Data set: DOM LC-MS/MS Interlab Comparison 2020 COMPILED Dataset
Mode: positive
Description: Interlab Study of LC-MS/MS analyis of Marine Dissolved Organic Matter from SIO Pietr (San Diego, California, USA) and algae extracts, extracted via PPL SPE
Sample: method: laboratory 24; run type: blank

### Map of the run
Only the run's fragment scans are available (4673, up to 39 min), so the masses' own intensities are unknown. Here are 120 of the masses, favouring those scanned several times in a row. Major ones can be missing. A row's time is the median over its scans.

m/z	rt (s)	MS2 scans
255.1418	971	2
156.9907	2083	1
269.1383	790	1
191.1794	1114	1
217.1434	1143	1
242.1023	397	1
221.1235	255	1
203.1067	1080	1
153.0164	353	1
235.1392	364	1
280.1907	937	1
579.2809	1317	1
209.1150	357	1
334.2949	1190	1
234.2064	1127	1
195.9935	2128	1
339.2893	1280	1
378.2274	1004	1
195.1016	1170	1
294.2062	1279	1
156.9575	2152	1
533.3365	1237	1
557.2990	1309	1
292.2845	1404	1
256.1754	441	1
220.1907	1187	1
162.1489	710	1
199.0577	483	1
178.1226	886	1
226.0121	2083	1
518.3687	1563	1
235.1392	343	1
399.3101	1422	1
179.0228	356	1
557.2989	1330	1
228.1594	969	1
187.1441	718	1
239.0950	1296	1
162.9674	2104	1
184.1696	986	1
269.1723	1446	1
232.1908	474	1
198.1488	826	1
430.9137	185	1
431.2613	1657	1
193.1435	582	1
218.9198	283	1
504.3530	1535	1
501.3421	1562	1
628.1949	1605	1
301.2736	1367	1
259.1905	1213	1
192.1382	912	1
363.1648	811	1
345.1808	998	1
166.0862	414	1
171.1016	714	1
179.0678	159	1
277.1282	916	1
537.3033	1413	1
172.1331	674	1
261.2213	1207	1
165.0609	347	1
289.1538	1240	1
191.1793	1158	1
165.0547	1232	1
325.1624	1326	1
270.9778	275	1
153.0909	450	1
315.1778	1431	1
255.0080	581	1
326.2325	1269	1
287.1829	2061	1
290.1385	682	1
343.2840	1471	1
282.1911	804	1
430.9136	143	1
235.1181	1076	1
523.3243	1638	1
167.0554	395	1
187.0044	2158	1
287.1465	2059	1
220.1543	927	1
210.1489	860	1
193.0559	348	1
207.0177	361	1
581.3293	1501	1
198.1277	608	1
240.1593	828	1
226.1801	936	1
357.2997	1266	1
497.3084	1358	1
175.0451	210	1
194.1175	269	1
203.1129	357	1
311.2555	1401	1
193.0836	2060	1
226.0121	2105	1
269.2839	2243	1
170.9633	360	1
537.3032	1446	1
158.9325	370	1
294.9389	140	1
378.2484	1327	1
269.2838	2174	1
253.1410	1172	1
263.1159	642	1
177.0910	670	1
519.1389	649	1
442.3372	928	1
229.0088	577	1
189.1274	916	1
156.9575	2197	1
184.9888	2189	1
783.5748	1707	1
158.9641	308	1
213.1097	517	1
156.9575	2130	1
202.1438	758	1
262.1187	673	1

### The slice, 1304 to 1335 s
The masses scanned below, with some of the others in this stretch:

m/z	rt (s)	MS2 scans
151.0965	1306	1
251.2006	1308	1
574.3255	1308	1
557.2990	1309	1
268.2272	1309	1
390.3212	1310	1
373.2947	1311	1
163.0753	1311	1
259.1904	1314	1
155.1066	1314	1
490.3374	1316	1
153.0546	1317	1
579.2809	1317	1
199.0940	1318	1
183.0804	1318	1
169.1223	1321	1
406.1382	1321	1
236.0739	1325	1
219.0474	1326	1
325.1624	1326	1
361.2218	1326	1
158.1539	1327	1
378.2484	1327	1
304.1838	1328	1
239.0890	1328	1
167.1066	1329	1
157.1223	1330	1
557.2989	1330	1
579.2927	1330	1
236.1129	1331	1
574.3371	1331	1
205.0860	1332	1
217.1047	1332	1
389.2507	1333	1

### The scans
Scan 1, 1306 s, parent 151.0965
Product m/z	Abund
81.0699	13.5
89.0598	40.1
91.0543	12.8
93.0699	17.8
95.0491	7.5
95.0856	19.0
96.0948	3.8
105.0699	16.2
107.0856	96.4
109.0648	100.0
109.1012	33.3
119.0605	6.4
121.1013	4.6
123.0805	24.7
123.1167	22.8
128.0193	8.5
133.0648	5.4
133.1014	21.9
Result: Ion C6H15O4+, likely [M+H]+ of C6H14O4; structure open. Much of the strong signal is not assigned to this ion.

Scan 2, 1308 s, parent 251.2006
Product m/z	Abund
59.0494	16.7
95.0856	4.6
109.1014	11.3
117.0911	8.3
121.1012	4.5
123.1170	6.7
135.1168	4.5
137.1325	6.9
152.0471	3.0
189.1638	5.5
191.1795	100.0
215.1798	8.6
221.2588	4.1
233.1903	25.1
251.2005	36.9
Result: Sclareolide, C16H26O2, [M+H]+, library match (level 2). SMILES C1CCC(C)(C)C2CCC3(C)OC(=O)CC3C12C. (Organoheterocyclic compounds > Naphthofurans).
Assigned peaks: 95.0856 = C7H11+ loss of C9H16O2 | 109.1014 = C8H13+ loss of C8H14O2 | 121.1012 = C9H13+ loss of C7H14O2 | 123.1170 = C9H15+ loss of C7H12O2 | 135.1168 = C10H15+ loss of C6H12O2 | 137.1325 = C10H17+ loss of C6H10O2 | 189.1638 = C14H21+ loss of C2H6O2 | 191.1795 = C14H23+ loss of C2H4O2 | 215.1798 = C16H23+ loss of 2 H2O | 233.1903 = C16H25O+ loss of H2O | 251.2005 = precursor

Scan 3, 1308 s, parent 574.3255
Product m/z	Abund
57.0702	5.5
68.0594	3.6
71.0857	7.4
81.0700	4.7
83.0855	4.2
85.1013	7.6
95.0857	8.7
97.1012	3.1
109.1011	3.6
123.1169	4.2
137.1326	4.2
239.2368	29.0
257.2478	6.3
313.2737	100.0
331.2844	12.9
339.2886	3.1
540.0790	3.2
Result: A weak lead: SQMG 16:0, C25H48O11S, [M+NH4]+.
Assigned peaks: 57.0702 = C4H9+ | 71.0857 = C5H11+ | 81.0700 = C6H9+ | 83.0855 = C6H11+ | 85.1013 = C6H13+ | 95.0857 = C7H11+ | 123.1169 = C9H15+ | 137.1326 = C10H17+ | 239.2368 = C16H31O+ | 257.2478 = C16H33O2+ | 313.2737 = C19H37O3+ | 331.2844 = C19H39O4+

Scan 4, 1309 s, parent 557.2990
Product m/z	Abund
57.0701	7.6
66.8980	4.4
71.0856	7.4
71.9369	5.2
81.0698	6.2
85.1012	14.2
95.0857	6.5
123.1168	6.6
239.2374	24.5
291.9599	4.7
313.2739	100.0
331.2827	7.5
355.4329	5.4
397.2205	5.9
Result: Likely the lipid SQMG 16:0 (C25H48O11S, [M+H]+).
Assigned peaks: 57.0701 = C4H9+ | 71.0856 = C5H11+ | 81.0698 = C6H9+ | 85.1012 = C6H13+ | 95.0857 = C7H11+ | 123.1168 = C9H15+ | 239.2374 = C16H31O+ | 313.2739 = C19H37O3+

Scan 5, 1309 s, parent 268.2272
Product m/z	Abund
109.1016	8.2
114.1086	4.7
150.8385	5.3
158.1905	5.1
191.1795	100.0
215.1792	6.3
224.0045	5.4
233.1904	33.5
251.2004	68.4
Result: Appears at about the same time as scan 2, and together they fit one molecule, C16H26O2, as [M+H]+ there and [M+NH4]+ here. That would make the ion C16H30NO2+.
Assigned peaks: 109.1016 = C8H13+ loss of C8H17NO2 | 158.1905 = C10H24N+ loss of C6H6O2 | 191.1795 = C14H23+ loss of C2H7NO2 | 215.1792 = C16H23+ loss of 2 H2O + NH3 | 233.1904 = C16H25O+ loss of H2O + NH3 | 251.2004 = C16H27O2+ loss of NH3

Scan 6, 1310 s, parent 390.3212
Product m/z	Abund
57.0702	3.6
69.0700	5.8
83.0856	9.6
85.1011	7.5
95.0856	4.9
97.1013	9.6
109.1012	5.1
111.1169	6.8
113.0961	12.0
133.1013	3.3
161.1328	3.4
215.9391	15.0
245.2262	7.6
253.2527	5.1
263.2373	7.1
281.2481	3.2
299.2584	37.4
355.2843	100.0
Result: A weak lead: MG 18:1;O, C21H40O5, [M+NH4]+.
Assigned peaks: 69.0700 = C5H9+ | 83.0856 = C6H11+ | 85.1011 = C6H13+ | 95.0856 = C7H11+ | 97.1013 = C7H13+ | 109.1012 = C8H13+ | 111.1169 = C8H15+ | 113.0961 = C7H13O+ | 245.2262 = C18H29+ | 253.2527 = C17H33O+ loss of C4H11NO4 | 263.2373 = C18H31O+ | 299.2584 = C18H35O3+ loss of C3H9NO2 | 355.2843 = C21H39O4+ loss of H2O + NH3

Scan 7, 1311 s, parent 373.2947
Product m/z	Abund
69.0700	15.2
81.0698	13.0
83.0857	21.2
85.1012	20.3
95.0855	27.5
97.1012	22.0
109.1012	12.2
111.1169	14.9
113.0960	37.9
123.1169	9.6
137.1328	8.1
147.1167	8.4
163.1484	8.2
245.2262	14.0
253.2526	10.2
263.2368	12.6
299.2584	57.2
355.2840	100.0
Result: Appears at about the same time as scan 6, and together they fit one molecule, C21H40O5, as [M+NH4]+ there and [M+H]+ here. The ion is then C21H41O5+.
Assigned peaks: 69.0700 = C5H9+ | 81.0698 = C6H9+ | 83.0857 = C6H11+ | 85.1012 = C6H13+ | 95.0855 = C7H11+ | 97.1012 = C7H13+ | 109.1012 = C8H13+ | 111.1169 = C8H15+ | 113.0960 = C7H13O+ | 123.1169 = C9H15+ | 137.1328 = C10H17+ | 147.1167 = C11H15+ | 163.1484 = C12H19+ | 245.2262 = C18H29+ | 253.2526 = C17H33O+ loss of C4H8O4 | 263.2368 = C18H31O+ | 299.2584 = C18H35O3+ loss of C3H6O2 | 355.2840 = C21H39O4+ loss of H2O

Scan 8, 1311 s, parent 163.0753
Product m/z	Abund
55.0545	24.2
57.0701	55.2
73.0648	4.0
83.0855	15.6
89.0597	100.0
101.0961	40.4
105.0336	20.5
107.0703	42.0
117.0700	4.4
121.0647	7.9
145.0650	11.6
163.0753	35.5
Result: Composition C10H11O2+; not identified further.

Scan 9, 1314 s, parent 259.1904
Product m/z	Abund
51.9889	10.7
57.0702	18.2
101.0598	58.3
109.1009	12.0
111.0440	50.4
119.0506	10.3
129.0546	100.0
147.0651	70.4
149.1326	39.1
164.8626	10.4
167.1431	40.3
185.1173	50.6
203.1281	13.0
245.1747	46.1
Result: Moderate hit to dibutyladipate, CCCCOC(=O)CCCCC(=O)OCCCC; C14H26O4 as [M+H]+. The formula is firmer than the structure. (Fatty Acyls).
Assigned peaks: 101.0598 = C5H9O2+ loss of C9H18O2 | 111.0440 = C6H7O2+ | 129.0546 = C6H9O3+ loss of C8H18O | 147.0651 = C6H11O4+ loss of C8H16 | 185.1173 = C10H17O3+ loss of C4H10O | 203.1281 = C10H19O4+ loss of C4H8

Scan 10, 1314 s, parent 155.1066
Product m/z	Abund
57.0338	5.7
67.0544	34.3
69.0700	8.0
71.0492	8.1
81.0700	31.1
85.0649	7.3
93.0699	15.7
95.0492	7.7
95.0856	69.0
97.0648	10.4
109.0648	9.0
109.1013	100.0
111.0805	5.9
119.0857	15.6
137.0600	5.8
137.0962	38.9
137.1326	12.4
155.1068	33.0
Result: Ion C9H15O2+, likely [M+H]+ of C9H14O2; structure open.
Candidates for C9H14O2 [M+H]+, with the chance of each: 5-pent-1-enyloxolan-2-one, CCCC=CC1CCC(=O)O1, p=18% | something else, p=82%
Assigned peaks: 57.0338 = C3H5O+ loss of C6H10O | 67.0544 = C5H7+ loss of C4H8O2 | 69.0700 = C5H9+ loss of C4H6O2 | 71.0492 = C4H7O+ loss of C5H8O | 81.0700 = C6H9+ loss of C3H6O2 | 85.0649 = C5H9O+ loss of C4H6O | 93.0699 = C7H9+ loss of C2H6O2 | 95.0492 = C6H7O+ loss of C3H8O | 95.0856 = C7H11+ loss of C2H4O2 | 97.0648 = C6H9O+ loss of C3H6O | 109.0648 = C7H9O+ loss of C2H6O | 109.1013 = C8H13+ loss of CH2O2 | 111.0805 = C7H11O+ loss of C2H4O | 119.0857 = C9H11+ loss of 2 H2O | 137.0962 = C9H13O+ loss of H2O | 155.1068 = precursor

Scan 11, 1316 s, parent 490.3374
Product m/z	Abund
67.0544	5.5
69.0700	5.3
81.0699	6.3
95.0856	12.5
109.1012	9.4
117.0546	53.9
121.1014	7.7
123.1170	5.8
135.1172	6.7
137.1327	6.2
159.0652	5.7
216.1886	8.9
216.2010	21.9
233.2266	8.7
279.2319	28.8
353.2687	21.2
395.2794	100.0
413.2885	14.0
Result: Ion C25H48NO8+, likely [M+NH4]+ of C25H44O8; structure open.
Assigned peaks: 67.0544 = C5H7+ | 69.0700 = C5H9+ | 81.0699 = C6H9+ | 95.0856 = C7H11+ | 109.1012 = C8H13+ | 117.0546 = C5H9O3+ | 121.1014 = C9H13+ | 123.1170 = C9H15+ | 135.1172 = C10H15+ | 137.1327 = C10H17+ | 159.0652 = C7H11O4+ | 233.2266 = C17H29+ | 279.2319 = C18H31O2+ | 353.2687 = C21H37O4+ loss of C4H11NO4 | 395.2794 = C23H39O5+

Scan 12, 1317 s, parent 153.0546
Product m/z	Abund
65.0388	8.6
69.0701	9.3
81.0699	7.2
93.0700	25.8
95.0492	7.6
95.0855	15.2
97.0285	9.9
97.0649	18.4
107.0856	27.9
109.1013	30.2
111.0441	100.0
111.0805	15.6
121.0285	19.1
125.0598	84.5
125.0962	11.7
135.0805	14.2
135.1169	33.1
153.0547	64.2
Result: Ion C8H9O3+, likely [M+H]+ of C8H8O3; structure open.
Assigned peaks: 65.0388 = C5H5+ loss of C3H4O3 | 69.0701 = C5H9+ loss of C3O3 | 81.0699 = C6H9+ loss of C2O3 | 95.0492 = C6H7O+ loss of C2H2O2 | 97.0285 = C5H5O2+ loss of C3H4O | 97.0649 = C6H9O+ loss of C2O2 | 111.0441 = C6H7O2+ loss of C2H2O | 121.0285 = C7H5O2+ loss of CH4O | 125.0598 = C7H9O2+ loss of CO | 153.0547 = precursor

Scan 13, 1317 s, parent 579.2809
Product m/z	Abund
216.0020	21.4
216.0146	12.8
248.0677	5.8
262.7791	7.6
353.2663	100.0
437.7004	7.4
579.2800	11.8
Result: A weak lead: SQMG 16:0, C25H48O11S, [M+Na]+. This ion alone may not settle the call.
Assigned peaks: 353.2663 = C19H38NaO4+ | 579.2800 = precursor

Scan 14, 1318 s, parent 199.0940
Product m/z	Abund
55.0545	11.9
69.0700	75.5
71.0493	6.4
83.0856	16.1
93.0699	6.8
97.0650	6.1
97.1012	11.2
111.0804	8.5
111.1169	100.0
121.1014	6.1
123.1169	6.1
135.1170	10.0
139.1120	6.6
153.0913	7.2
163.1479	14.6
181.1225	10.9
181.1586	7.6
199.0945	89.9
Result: Tentative composition C8H16NaO4+.
Assigned peaks: 55.0545 = C4H7+ loss of C4H9NaO4 | 69.0700 = C5H9+ loss of C3H7NaO4 | 71.0493 = C4H7O+ loss of C4H9NaO3 | 83.0856 = C6H11+ loss of C2H5NaO4 | 93.0699 = C7H9+ | 97.0650 = C6H9O+ | 97.1012 = C7H13+ loss of CH3NaO4 | 111.0804 = C7H11O+ | 199.0945 = precursor

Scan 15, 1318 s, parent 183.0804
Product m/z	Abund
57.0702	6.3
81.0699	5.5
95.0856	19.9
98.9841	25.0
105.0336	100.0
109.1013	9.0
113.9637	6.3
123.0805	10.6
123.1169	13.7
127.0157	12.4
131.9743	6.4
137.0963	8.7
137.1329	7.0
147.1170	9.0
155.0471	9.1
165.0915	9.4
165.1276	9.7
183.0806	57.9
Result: Ion C13H11O+, likely [M+H]+ of C13H10O; structure open.
Candidates for C13H10O [M+H]+, with the chance of each: Benzophenone, O=C(c1ccccc1)c1ccccc1, p=36% | something else, p=64%
Assigned peaks: 105.0336 = C7H5O+ loss of C6H6 | 183.0806 = precursor

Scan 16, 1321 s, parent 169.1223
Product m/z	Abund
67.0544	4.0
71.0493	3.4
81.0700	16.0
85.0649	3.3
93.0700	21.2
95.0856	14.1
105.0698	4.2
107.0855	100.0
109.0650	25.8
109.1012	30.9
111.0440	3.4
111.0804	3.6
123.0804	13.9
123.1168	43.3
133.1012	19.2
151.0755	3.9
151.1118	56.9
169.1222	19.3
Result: Ion C10H17O2+, likely [M+H]+ of C10H16O2; structure open.
Assigned peaks: 81.0700 = C6H9+ loss of C4H8O2 | 93.0700 = C7H9+ loss of C3H8O2 | 95.0856 = C7H11+ loss of C3H6O2 | 105.0698 = C8H9+ | 107.0855 = C8H11+ loss of C2H6O2 | 109.0650 = C7H9O+ loss of C3H8O | 109.1012 = C8H13+ loss of C2H4O2 | 123.0804 = C8H11O+ loss of C2H6O | 123.1168 = C9H15+ loss of CH2O2 | 133.1012 = C10H13+ loss of 2 H2O | 151.1118 = C10H15O+ loss of H2O | 169.1222 = precursor

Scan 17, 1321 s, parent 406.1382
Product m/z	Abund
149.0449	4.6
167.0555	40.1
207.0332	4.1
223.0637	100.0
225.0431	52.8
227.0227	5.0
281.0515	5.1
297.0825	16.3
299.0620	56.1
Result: Reads as siloxane background ion.

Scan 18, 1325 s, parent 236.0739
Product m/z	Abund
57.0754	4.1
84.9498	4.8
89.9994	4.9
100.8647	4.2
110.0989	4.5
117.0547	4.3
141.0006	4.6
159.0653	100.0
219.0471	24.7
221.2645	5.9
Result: Tentative composition C12H14NO2S+. This ion alone may not settle the call. Much of the strong signal is not assigned to this ion.

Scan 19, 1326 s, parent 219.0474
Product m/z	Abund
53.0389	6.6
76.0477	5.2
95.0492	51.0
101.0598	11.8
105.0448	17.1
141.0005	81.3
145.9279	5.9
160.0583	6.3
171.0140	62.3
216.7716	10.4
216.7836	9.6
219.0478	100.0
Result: [M+H]+ of C12H10O2S; best candidate, uncertain: Diphenylsulfone, O=S(=O)(c1ccccc1)c1ccccc1. The call may need more than this one scan.
Candidates for C12H10O2S [M+H]+, with the chance of each: Diphenylsulfone, O=S(=O)(c1ccccc1)c1ccccc1, p=62% | something else, p=38%
Assigned peaks: 53.0389 = C4H5+ loss of C8H6O2S | 95.0492 = C6H7O+ loss of C6H4OS | 141.0005 = C6H5O2S+ loss of C6H6 | 219.0478 = precursor

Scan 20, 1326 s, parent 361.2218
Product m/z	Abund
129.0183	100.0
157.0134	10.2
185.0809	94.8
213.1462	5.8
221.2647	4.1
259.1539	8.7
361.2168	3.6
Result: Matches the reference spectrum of Tributyl citrate. Formula C18H32O7, ion [M+H]+, structure CCCCOC(=O)CC(O)(CC(=O)OCCCC)C(=O)OCCCC. A positional isomer or stereoisomer could give the same spectrum. Compound class: Organic acids and derivatives > Carboxylic acids and derivatives.
Assigned peaks: 129.0183 = C5H5O4+ | 157.0134 = C6H5O5+ | 185.0809 = C9H13O4+ loss of C9H20O3 | 259.1539 = C13H23O5+ loss of C5H10O2

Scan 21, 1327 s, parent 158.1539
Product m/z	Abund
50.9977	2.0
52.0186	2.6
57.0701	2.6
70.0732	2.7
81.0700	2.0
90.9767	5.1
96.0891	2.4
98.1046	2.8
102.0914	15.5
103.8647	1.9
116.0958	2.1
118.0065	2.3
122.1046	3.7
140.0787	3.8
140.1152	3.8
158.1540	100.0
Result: Ion C9H20NO+, likely [M+H]+ of C9H19NO; structure open.

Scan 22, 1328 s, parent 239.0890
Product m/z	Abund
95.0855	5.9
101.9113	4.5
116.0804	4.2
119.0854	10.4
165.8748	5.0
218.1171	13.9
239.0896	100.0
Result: Composition C10H16NaO5+; not identified further. This ion alone may not settle the call.

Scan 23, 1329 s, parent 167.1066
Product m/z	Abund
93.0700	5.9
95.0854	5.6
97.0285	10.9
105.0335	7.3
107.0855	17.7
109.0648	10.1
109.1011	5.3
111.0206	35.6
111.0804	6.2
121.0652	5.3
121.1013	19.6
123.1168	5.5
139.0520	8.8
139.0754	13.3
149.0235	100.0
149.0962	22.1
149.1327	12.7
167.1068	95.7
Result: Composition C10H15O2+; not identified further. May be an in-source fragment.

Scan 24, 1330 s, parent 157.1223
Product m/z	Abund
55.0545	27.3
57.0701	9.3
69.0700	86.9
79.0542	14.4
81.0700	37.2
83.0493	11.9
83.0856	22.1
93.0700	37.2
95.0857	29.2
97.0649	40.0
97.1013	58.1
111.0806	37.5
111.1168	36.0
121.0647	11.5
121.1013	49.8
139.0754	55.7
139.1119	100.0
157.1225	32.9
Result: Ion C9H17O2+, likely [M+H]+ of C9H16O2; structure open. Likely class: Lactones.
Candidates for C9H16O2 [M+H]+, with the chance of each: Hept-trans-2-en-1-yl acetate, CCCCC=CCOC(C)=O, p=3% | hex-2-en-1-yl propanoate, CCCC=CCOC(=O)CC, p=3% | Delta-nonalactone, CCCCC1CCCC(=O)O1, p=3% | Allyl hexanoate, C=CCOC(=O)CCCCC, p=3% | something else, p=88%
Assigned peaks: 55.0545 = C4H7+ loss of C5H10O2 | 57.0701 = C4H9+ loss of C5H8O2 | 69.0700 = C5H9+ loss of C4H8O2 | 79.0542 = C6H7+ | 81.0700 = C6H9+ loss of C3H8O2 | 83.0493 = C5H7O+ loss of C4H10O | 83.0856 = C6H11+ loss of C3H6O2 | 93.0700 = C7H9+ | 95.0857 = C7H11+ loss of C2H6O2 | 97.0649 = C6H9O+ loss of C3H8O | 97.1013 = C7H13+ loss of C2H4O2 | 111.0806 = C7H11O+ loss of C2H6O | 111.1168 = C8H15+ loss of CH2O2 | 121.1013 = C9H13+ loss of 2 H2O | 139.1119 = C9H15O+ loss of H2O | 157.1225 = precursor

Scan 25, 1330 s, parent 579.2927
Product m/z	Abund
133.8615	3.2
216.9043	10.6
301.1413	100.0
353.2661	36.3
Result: Tentative composition C32H44NaO8+.
Assigned peaks: 301.1413 = C16H22NaO4+

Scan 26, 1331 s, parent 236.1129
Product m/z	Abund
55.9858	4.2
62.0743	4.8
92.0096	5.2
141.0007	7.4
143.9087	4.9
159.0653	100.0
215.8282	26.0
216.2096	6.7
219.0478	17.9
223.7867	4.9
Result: [M+NH4]+ of C9H14O6; best candidate, uncertain: triacetin, CC(=O)OCC(COC(C)=O)OC(C)=O. The call may need more than this one scan.
Candidates for C9H14O6 [M+NH4]+, with the chance of each: triacetin, CC(=O)OCC(COC(C)=O)OC(C)=O, p=54% | 1,1-diacetyloxypropan-2-yl acetate, CC(=O)OC(C)C(OC(C)=O)OC(C)=O, p=5% | something else, p=41%
Assigned peaks: 159.0653 = C7H11O4+ loss of C2H7NO2

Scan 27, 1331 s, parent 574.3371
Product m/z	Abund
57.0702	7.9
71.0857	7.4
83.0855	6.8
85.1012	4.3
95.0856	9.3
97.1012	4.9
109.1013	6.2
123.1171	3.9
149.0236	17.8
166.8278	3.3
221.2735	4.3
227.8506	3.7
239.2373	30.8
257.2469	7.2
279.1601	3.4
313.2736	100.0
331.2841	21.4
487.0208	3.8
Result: Tentative composition C32H48NO8+. This ion alone may not settle the call.
Assigned peaks: 57.0702 = C4H9+ | 71.0857 = C5H11+ | 83.0855 = C6H11+ | 85.1012 = C6H13+ | 95.0856 = C7H11+ | 97.1012 = C7H13+ | 109.1013 = C8H13+ | 149.0236 = C8H5O3+ | 239.2373 = C16H31O+ | 257.2469 = C16H33O2+ | 313.2736 = C19H37O3+ | 331.2841 = C19H39O4+

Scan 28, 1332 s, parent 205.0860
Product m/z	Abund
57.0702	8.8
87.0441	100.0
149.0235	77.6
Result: Composition C12H13O3+; not identified further.
Assigned peaks: 57.0702 = C4H9+ loss of C8H4O3 | 87.0441 = C4H7O2+ loss of C8H6O | 149.0235 = C8H5O3+ loss of C4H8

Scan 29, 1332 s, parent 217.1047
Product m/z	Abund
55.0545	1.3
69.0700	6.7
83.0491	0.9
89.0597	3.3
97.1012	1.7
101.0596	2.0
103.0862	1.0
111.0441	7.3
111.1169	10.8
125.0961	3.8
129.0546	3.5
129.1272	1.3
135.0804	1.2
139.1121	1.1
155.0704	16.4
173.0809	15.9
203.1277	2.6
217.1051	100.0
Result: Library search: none. Candidate ion formulas, none certain: C8H18NaO5+, score 0.35. Low-mass fragments fit 173.0809 C8H13O4+, 89.0597 C4H9O2+, 55.0545 C4H7+. Possible markers: 89.0597 (polyethylene glycol unit).

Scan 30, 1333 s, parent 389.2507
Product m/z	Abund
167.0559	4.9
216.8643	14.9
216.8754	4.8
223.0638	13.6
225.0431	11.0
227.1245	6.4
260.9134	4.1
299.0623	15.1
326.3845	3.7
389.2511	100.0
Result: Reads as siloxane background ion. A better scan would help confirm this.

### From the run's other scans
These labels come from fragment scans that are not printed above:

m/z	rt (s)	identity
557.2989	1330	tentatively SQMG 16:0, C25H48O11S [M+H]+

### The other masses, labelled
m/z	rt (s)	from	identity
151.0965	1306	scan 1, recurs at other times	probably C6H14O4 [M+H]+ (the spectrum may be mixed) (perhaps background, or a peak's tail)
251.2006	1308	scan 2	putatively Sclareolide, C16H26O2 [M+H]+
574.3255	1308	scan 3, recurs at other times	tentatively SQMG 16:0, C25H48O11S [M+NH4]+ (perhaps background, or a peak's tail)
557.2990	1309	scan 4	likely SQMG 16:0, C25H48O11S [M+H]+
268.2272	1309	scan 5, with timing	probably [M+NH4]+ of the molecule that gives 251.2006 (putatively Sclareolide)
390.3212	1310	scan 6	tentatively MG 18:1;O, C21H40O5 [M+NH4]+
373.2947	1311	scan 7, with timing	probably [M+H]+ of the molecule that gives 390.3212 (tentatively MG 18:1;O)
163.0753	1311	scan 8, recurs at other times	probably C10H11O2+ (perhaps background, or a peak's tail)
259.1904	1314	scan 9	tentatively dibutyladipate or an isomer, C14H26O4 [M+H]+, usually a lab contaminant
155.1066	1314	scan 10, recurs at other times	probably C9H14O2 [M+H]+ (perhaps background, or a peak's tail)
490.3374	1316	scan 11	probably C25H44O8 [M+NH4]+
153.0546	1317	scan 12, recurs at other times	probably C8H8O3 [M+H]+ (perhaps background, or a peak's tail)
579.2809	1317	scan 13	tentatively SQMG 16:0, C25H48O11S [M+Na]+
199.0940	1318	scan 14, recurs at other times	tentatively C8H16NaO4+ (perhaps background, or a peak's tail)
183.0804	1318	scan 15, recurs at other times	probably C13H10O [M+H]+ (perhaps background, or a peak's tail)
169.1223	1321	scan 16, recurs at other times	probably C10H16O2 [M+H]+ (perhaps background, or a peak's tail)
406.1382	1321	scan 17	probably a siloxane background ion
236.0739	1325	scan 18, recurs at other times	tentatively C12H14NO2S+ (the spectrum may be mixed) (perhaps background, or a peak's tail)
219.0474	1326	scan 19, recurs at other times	tentatively Diphenylsulfone, C12H10O2S [M+H]+, usually a lab contaminant (perhaps background, or a peak's tail)
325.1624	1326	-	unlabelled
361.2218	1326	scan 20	putatively Tributyl citrate, C18H32O7 [M+H]+, usually a lab contaminant
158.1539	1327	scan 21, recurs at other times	probably C9H19NO [M+H]+ (perhaps background, or a peak's tail)
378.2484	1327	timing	probably [M+NH4]+ of the molecule that gives 361.2218 (putatively Tributyl citrate), usually a lab contaminant
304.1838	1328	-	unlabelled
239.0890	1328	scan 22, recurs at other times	probably C10H16NaO5+ (perhaps background, or a peak's tail)
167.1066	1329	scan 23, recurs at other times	probably C10H15O2+ (perhaps background, or a peak's tail)
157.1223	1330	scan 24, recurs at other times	probably C9H16O2 [M+H]+ (perhaps background, or a peak's tail)
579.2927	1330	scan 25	tentatively C32H44NaO8+
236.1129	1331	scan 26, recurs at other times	tentatively triacetin, C9H14O6 [M+NH4]+ (perhaps background, or a peak's tail)
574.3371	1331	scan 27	tentatively C32H48NO8+
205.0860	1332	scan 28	C12H13O3+
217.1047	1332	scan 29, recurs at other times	unlabelled (perhaps background, or a peak's tail)
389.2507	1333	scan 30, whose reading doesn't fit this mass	unlabelled

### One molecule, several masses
- At 1308 s, 2 masses probably come from one molecule, putatively Sclareolide (C16H26O2): 251.2006 [M+H]+ and 268.2272 [M+NH4]+.
- At 1310 s, 2 masses probably come from one molecule, tentatively MG 18:1;O (C21H40O5): 390.3212 [M+NH4]+ and 373.2947 [M+H]+.
- At 1326 s, 2 masses probably come from one molecule, putatively Tributyl citrate (C18H32O7), usually a lab contaminant: 361.2218 [M+H]+ and 378.2484 [M+NH4]+.